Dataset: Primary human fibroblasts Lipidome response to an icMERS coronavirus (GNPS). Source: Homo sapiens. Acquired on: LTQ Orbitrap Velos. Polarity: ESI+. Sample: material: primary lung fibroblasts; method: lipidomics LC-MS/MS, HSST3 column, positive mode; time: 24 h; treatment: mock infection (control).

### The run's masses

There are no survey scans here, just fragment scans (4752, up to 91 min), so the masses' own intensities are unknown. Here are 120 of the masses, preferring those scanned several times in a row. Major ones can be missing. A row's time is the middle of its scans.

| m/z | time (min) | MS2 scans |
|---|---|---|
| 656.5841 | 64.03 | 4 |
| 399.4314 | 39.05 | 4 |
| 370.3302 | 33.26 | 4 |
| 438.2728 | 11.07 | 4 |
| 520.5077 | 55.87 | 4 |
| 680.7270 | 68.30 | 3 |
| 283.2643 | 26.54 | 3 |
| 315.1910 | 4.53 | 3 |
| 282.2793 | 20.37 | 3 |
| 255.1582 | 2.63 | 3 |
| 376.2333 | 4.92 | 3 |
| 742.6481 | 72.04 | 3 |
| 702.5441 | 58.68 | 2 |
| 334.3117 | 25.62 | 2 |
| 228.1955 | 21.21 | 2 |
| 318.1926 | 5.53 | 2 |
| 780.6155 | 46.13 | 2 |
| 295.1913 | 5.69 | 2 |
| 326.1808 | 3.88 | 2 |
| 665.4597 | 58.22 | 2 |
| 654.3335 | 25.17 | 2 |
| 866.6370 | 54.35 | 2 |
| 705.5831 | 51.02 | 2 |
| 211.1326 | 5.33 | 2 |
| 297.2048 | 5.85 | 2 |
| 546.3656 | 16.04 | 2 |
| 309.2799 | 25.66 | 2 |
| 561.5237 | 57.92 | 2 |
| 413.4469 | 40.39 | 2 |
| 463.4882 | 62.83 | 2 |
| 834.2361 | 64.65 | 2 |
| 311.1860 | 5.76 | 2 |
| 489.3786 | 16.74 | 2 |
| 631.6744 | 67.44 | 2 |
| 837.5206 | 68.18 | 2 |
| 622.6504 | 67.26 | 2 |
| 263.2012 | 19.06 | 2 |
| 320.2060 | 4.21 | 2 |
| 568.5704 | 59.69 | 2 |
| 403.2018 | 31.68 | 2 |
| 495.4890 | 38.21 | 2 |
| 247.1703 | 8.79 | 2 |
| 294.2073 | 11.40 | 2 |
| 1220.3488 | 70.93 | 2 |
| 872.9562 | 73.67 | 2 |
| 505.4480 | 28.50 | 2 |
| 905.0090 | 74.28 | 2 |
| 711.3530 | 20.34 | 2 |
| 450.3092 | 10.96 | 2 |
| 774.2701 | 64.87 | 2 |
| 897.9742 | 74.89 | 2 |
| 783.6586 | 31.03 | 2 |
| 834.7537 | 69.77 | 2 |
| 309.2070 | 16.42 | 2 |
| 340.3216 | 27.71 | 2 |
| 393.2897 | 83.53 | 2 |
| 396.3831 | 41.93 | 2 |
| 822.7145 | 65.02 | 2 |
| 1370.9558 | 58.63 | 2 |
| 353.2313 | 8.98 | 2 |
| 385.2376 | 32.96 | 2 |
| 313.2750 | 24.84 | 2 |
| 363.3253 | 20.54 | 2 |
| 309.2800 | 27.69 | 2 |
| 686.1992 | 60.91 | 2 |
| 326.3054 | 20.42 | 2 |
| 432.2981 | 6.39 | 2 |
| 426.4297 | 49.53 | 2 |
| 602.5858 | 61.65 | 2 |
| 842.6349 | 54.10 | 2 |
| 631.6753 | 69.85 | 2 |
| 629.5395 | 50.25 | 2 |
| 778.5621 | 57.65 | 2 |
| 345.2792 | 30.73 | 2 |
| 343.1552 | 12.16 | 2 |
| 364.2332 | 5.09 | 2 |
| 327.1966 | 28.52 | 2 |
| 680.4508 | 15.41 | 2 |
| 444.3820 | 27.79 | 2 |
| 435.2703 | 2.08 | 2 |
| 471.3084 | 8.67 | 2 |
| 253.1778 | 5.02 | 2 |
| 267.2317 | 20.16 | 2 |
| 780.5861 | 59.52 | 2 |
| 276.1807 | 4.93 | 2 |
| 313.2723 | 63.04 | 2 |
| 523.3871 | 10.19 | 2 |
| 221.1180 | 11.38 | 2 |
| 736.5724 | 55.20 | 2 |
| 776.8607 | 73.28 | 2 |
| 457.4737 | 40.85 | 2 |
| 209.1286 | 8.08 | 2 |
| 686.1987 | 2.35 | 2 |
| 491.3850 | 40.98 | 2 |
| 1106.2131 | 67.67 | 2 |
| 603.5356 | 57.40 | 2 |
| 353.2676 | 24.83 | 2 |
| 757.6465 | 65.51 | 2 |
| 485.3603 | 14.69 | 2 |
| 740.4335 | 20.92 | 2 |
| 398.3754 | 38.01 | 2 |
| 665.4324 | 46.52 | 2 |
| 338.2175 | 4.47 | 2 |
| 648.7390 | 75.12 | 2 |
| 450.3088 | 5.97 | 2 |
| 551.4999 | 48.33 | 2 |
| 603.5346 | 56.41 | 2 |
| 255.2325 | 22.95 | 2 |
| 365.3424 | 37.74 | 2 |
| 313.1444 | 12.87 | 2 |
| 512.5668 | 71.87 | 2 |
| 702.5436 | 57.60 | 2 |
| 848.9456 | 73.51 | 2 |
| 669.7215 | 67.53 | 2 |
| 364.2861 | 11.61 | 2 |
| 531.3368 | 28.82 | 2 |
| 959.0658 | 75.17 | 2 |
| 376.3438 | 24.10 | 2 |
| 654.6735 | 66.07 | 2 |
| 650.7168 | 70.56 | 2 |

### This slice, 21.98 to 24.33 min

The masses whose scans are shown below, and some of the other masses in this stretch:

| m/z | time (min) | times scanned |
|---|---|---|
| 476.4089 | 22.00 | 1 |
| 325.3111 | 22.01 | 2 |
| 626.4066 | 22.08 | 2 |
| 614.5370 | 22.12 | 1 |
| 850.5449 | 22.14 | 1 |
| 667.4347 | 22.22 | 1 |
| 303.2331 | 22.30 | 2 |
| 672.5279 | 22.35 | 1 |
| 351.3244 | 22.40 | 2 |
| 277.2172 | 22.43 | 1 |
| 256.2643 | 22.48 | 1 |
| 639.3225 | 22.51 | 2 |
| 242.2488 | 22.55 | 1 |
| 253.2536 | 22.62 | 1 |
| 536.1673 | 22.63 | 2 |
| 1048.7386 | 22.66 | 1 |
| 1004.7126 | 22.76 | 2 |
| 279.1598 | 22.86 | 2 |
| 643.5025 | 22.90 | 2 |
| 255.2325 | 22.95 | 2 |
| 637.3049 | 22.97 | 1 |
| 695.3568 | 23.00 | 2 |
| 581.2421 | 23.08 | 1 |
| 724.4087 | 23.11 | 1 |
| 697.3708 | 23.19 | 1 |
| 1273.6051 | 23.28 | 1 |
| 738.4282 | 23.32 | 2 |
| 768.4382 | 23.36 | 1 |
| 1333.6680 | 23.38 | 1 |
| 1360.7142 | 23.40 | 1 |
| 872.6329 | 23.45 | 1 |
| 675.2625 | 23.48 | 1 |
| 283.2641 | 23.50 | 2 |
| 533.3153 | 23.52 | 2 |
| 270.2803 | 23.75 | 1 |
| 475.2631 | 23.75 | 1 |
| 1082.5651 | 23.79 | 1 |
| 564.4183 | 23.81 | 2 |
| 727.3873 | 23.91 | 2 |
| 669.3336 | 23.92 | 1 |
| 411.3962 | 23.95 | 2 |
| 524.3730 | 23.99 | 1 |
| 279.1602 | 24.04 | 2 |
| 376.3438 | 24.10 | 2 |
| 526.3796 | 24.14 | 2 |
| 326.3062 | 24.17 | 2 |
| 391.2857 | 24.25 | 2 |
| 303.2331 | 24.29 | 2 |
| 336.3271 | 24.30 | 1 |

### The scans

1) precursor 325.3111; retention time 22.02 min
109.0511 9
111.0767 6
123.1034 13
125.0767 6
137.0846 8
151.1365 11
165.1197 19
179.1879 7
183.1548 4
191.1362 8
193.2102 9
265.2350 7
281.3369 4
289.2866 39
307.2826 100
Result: Ion formula C21H41O2+; adduct and structure open. A better scan would help confirm this. Much of the strong signal is not assigned to this ion.

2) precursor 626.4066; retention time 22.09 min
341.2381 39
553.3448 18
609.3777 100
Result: Ion formula C37H56NO7+; adduct and structure open. A better scan would help confirm this.
Annotated peaks:
  609.3777 = C37H53O7+ (NH3 lost)

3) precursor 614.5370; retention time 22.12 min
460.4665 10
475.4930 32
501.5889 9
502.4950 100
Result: Ion formula probably C36H72NO6+. A better scan would help confirm this.
Annotated peaks:
  502.4950 = C34H64NO+

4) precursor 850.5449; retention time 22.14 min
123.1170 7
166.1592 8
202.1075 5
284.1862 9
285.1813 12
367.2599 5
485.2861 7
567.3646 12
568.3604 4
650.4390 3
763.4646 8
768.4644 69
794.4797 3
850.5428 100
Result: Low-mass fragments fit 166.1592 C11H20N+, 123.1170 C9H15+.

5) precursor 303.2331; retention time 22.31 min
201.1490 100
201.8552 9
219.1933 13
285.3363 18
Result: Ion formula C20H31O2+; adduct and structure open. A better scan would help confirm this. Much of the strong signal is not assigned to this ion.

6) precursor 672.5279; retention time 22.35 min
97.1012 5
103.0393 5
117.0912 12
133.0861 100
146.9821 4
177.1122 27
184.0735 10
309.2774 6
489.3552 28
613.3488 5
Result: [M+NH4]+ of C34H70O11; a weak lead is CCCCCCCCCCCCCCOCCOCCOCCOCCOCCOCCOCCOCCOCCOCCO or something close to it.
Annotated peaks:
  97.1012 = C7H13+
  103.0393 = C4H7O3+
  117.0912 = C6H13O2+
  133.0861 = C6H13O3+
  177.1122 = C8H17O4+
  309.2774 = C20H37O2+
Candidates for C34H70O11 [M+NH4]+, with the chance of each:
  33% CCCCCCCCCCCCCCOCCOCCOCCOCCOCCOCCOCCOCCOCCOCCO
  67% something else

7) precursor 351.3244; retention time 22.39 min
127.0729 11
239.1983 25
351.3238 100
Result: Likely formula C19H38N6 ([M+H]+, ion C19H39N6+).
Annotated peaks:
  239.1983 = C11H23N6+
  351.3238 = precursor
Candidates for C19H38N6 [M+H]+, with the chance of each:
  18% CC(C)(C)CC(C)(C)Nc1nc(N)nc(NC(C)(C)CC(C)(C)C)n1 (in silico)
  82% something else

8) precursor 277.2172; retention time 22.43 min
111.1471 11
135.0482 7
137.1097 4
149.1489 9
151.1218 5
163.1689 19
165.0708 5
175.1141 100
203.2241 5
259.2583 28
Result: Ion formula probably C18H29O2+. A better scan would help confirm this. Much of the strong signal is not assigned to this ion.

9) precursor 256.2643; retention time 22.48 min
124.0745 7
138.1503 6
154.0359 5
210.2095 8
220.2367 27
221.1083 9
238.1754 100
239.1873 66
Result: Ion formula probably C16H34NO+. A better scan would help confirm this.

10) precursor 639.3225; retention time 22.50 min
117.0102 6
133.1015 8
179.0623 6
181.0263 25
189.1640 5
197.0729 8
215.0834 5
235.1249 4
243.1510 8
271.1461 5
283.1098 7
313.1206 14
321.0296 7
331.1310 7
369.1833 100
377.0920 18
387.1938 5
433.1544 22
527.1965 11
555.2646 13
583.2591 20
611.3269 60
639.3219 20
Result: Neutral losses: CO to 611.3269, C4H8 to 583.2591. Low-mass fragments fit 133.1015 C10H13+. Ranked ion formulas (unconfirmed): C42H43N2O4+ 0.22.

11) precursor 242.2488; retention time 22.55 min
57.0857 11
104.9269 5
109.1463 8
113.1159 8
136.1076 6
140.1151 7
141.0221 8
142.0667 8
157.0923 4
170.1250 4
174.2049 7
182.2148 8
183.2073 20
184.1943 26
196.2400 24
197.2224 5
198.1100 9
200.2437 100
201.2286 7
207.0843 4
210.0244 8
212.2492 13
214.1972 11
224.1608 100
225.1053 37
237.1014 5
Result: Ion formula probably C15H32NO+. A better scan would help confirm this.

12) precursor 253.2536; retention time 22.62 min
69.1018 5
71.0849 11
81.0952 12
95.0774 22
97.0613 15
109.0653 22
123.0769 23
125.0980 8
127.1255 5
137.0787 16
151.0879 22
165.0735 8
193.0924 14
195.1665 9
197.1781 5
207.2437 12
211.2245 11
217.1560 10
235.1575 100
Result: Ion formula C17H33O+; adduct and structure open. A better scan would help confirm this. Much of the strong signal is not assigned to this ion.

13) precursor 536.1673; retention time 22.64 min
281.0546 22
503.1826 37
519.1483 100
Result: Reads as siloxane background ion. A better scan would help confirm this.

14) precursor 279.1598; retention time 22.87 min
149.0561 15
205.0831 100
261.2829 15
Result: Ion formula C16H23O4+; adduct and structure open. A better scan would help confirm this. Much of the strong signal is not assigned to this ion.

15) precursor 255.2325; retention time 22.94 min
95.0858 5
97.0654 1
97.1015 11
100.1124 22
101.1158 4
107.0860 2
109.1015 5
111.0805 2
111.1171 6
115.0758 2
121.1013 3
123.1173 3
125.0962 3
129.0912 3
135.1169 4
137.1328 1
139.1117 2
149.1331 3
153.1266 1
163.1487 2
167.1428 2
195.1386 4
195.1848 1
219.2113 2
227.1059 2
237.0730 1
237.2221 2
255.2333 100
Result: Ion formula C16H31O2+; adduct and structure open.
Annotated peaks:
  95.0858 = C7H11+
  97.0654 = C6H9O+
  97.1015 = C7H13+
  107.0860 = C8H11+
  109.1015 = C8H13+
  111.0805 = C7H11O+
  111.1171 = C8H15+
  115.0758 = C6H11O2+
  121.1013 = C9H13+
  123.1173 = C9H15+
  125.0962 = C8H13O+
  129.0912 = C7H13O2+
  135.1169 = C10H15+
  137.1328 = C10H17+
  139.1117 = C9H15O+
  153.1266 = C10H17O+
  167.1428 = C11H19O+ (C5H12O lost)
  219.2113 = C16H27+ (2 H2O lost)
  237.2221 = C16H29O+ (H2O lost)
  255.2333 = precursor

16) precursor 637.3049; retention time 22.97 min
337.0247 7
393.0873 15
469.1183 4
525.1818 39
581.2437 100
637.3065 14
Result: Ion formula probably C33H51O8P2+. This ion alone may not settle the call.
Annotated peaks:
  393.0873 = C15H23O8P2+
  469.1183 = C21H27O8P2+
  525.1818 = C25H35O8P2+
  581.2437 = C29H43O8P2+ (C4H8 lost)
  637.3065 = precursor

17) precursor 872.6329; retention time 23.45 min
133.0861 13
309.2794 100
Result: Likely formula C44H86O15 ([M+NH4]+, ion C44H90NO15+).
Annotated peaks:
  133.0861 = C6H13O3+
  309.2794 = C20H37O2+
Candidates for C44H86O15 [M+NH4]+, with the chance of each:
  20% CCCCCCCCC=CCCCCCCCC(=O)OCCOCCOCCOCCOCCOCCOCCOCCOCCOCCOCCOCCOCCO (in silico)
  80% something else

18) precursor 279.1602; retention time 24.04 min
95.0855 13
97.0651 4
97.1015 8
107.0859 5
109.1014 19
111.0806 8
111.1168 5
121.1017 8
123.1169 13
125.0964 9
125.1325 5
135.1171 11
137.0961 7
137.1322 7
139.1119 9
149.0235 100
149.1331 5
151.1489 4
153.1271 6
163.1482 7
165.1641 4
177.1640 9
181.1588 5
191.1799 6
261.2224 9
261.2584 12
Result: Likely formula C16H22O4 ([M+H]+, ion C16H23O4+).
Annotated peaks:
  95.0855 = C7H11+
  97.0651 = C6H9O+
  97.1015 = C7H13+
  107.0859 = C8H11+
  109.1014 = C8H13+
  111.0806 = C7H11O+
  111.1168 = C8H15+
  121.1017 = C9H13+
  123.1169 = C9H15+
  125.0964 = C8H13O+
  125.1325 = C9H17+
  135.1171 = C10H15+
  137.0961 = C9H13O+
  137.1322 = C10H17+
  139.1119 = C9H15O+
  149.0235 = C8H5O3+
  149.1331 = C11H17+
  151.1489 = C11H19+
  153.1271 = C10H17O+
  163.1482 = C12H19+
  165.1641 = C12H21+
  177.1640 = C13H21+
  181.1588 = C12H21O+ (C4H2O3 lost)
  191.1799 = C14H23+ (C2O4 lost)
Candidates for C16H22O4 [M+H]+, with the chance of each:
  20% Dibutyl phthalate, CCCCOC(=O)c1ccccc1C(=O)OCCCC
  11% Diisobutyl phthalate, CC(C)COC(=O)c1ccccc1C(=O)OCC(C)C
  6% MEHP, CCCCC(CC)COC(=O)c1ccccc1C(=O)O
  4% Octyl hydrogen phthalate, CCCCCCCCOC(=O)c1ccccc1C(=O)O
  59% something else

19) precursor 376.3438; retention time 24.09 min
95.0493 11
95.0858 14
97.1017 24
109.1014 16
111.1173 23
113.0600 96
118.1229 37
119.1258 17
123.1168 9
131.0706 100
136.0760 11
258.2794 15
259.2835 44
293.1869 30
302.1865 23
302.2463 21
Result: Ion formula probably C21H46NO4+.
Annotated peaks:
  95.0493 = C6H7O+
  95.0858 = C7H11+
  97.1017 = C7H13+
  109.1014 = C8H13+
  111.1173 = C8H15+
  113.0600 = C6H9O2+
  123.1168 = C9H15+
  131.0706 = C6H11O3+
  258.2794 = C16H36NO+

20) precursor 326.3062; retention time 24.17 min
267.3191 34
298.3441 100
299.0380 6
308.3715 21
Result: Ion formula C20H40NO2+; adduct and structure open. Much of the strong signal is not assigned to this ion.

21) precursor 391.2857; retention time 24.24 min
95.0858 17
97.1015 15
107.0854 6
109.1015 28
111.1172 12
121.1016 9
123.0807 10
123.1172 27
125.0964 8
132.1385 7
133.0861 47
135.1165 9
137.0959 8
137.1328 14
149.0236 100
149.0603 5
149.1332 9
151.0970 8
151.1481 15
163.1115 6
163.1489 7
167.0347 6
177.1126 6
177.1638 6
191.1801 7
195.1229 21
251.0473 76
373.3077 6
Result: Ion formula probably C24H39O4+.
Annotated peaks:
  95.0858 = C7H11+
  97.1015 = C7H13+
  107.0854 = C8H11+
  109.1015 = C8H13+
  111.1172 = C8H15+
  121.1016 = C9H13+
  123.0807 = C8H11O+
  123.1172 = C9H15+
  125.0964 = C8H13O+
  135.1165 = C10H15+
  137.0959 = C9H13O+
  137.1328 = C10H17+
  149.0236 = C8H5O3+
  149.0603 = C9H9O2+
  149.1332 = C11H17+
  151.0970 = C6H15O4+
  151.1481 = C11H19+
  163.1115 = C11H15O+
  163.1489 = C12H19+
  167.0347 = C8H7O4+
  177.1638 = C13H21+
  191.1801 = C14H23+

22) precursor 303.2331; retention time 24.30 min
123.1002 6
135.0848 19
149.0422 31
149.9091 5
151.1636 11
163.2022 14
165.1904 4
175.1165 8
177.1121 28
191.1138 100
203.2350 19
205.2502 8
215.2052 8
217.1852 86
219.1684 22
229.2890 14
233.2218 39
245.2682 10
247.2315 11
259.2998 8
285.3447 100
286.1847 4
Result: Ion formula C20H31O2+; adduct and structure open. A better scan would help confirm this. Much of the strong signal is not assigned to this ion.

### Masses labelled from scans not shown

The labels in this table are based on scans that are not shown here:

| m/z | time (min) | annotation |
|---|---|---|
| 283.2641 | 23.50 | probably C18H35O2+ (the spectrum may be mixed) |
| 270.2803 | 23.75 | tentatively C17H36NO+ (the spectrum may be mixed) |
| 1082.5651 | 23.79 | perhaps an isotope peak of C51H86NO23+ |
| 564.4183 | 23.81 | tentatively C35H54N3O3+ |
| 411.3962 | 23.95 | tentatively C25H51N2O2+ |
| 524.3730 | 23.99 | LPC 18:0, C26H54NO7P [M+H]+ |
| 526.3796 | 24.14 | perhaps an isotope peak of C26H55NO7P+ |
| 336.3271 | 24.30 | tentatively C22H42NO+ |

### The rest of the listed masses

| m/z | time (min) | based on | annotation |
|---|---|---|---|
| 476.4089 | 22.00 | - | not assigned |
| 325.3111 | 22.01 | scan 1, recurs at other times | probably C21H41O2+ (the spectrum may be mixed) (perhaps background, or a peak's tail) |
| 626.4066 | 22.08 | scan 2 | probably C37H56NO7+ |
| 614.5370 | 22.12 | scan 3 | tentatively C36H72NO6+ |
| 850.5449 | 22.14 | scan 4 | not assigned |
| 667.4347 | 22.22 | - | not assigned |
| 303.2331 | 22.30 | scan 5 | probably C20H31O2+ (the spectrum may be mixed) |
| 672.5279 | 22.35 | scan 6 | tentatively CCCCCCCCCCCCCCOCCOCCOCCOCCOCCOCCOCCOCCOCCOCCO or an isomer, C34H70O11 [M+NH4]+, usually a lab contaminant |
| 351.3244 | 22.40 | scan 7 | probably C19H38N6 [M+H]+ |
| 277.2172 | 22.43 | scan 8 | tentatively C18H29O2+ (the spectrum may be mixed) |
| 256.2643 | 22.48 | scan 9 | tentatively C16H34NO+ |
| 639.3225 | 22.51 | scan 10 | not assigned |
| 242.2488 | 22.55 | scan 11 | tentatively C15H32NO+ |
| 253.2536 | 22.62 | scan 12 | probably C17H33O+ (the spectrum may be mixed) |
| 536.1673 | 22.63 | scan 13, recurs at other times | probably a siloxane background ion (perhaps background, or a peak's tail) |
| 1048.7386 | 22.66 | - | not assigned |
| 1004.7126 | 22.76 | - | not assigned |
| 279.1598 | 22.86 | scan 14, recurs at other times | probably C16H23O4+ (the spectrum may be mixed) (perhaps background, or a peak's tail) |
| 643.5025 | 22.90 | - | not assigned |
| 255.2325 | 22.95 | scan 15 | C16H31O2+ |
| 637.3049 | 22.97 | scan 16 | tentatively C33H51O8P2+ |
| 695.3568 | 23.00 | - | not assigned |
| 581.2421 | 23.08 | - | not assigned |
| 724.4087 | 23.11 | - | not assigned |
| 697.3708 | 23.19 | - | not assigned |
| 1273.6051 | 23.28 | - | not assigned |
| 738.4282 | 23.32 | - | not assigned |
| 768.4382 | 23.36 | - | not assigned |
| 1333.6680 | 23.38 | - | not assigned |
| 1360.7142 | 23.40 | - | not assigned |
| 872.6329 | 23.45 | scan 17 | probably C44H86O15 [M+NH4]+ |
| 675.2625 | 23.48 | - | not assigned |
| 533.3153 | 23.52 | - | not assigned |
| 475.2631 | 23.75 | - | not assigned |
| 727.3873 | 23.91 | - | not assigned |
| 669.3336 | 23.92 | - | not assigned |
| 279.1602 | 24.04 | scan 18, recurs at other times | probably C16H22O4 [M+H]+ (perhaps background, or a peak's tail) |
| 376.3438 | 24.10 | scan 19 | tentatively C21H46NO4+ |
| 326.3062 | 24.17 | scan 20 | probably C20H40NO2+ (the spectrum may be mixed) |
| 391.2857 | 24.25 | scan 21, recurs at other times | tentatively C24H39O4+ (perhaps background, or a peak's tail) |
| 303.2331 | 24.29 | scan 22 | probably C20H31O2+ (the spectrum may be mixed) |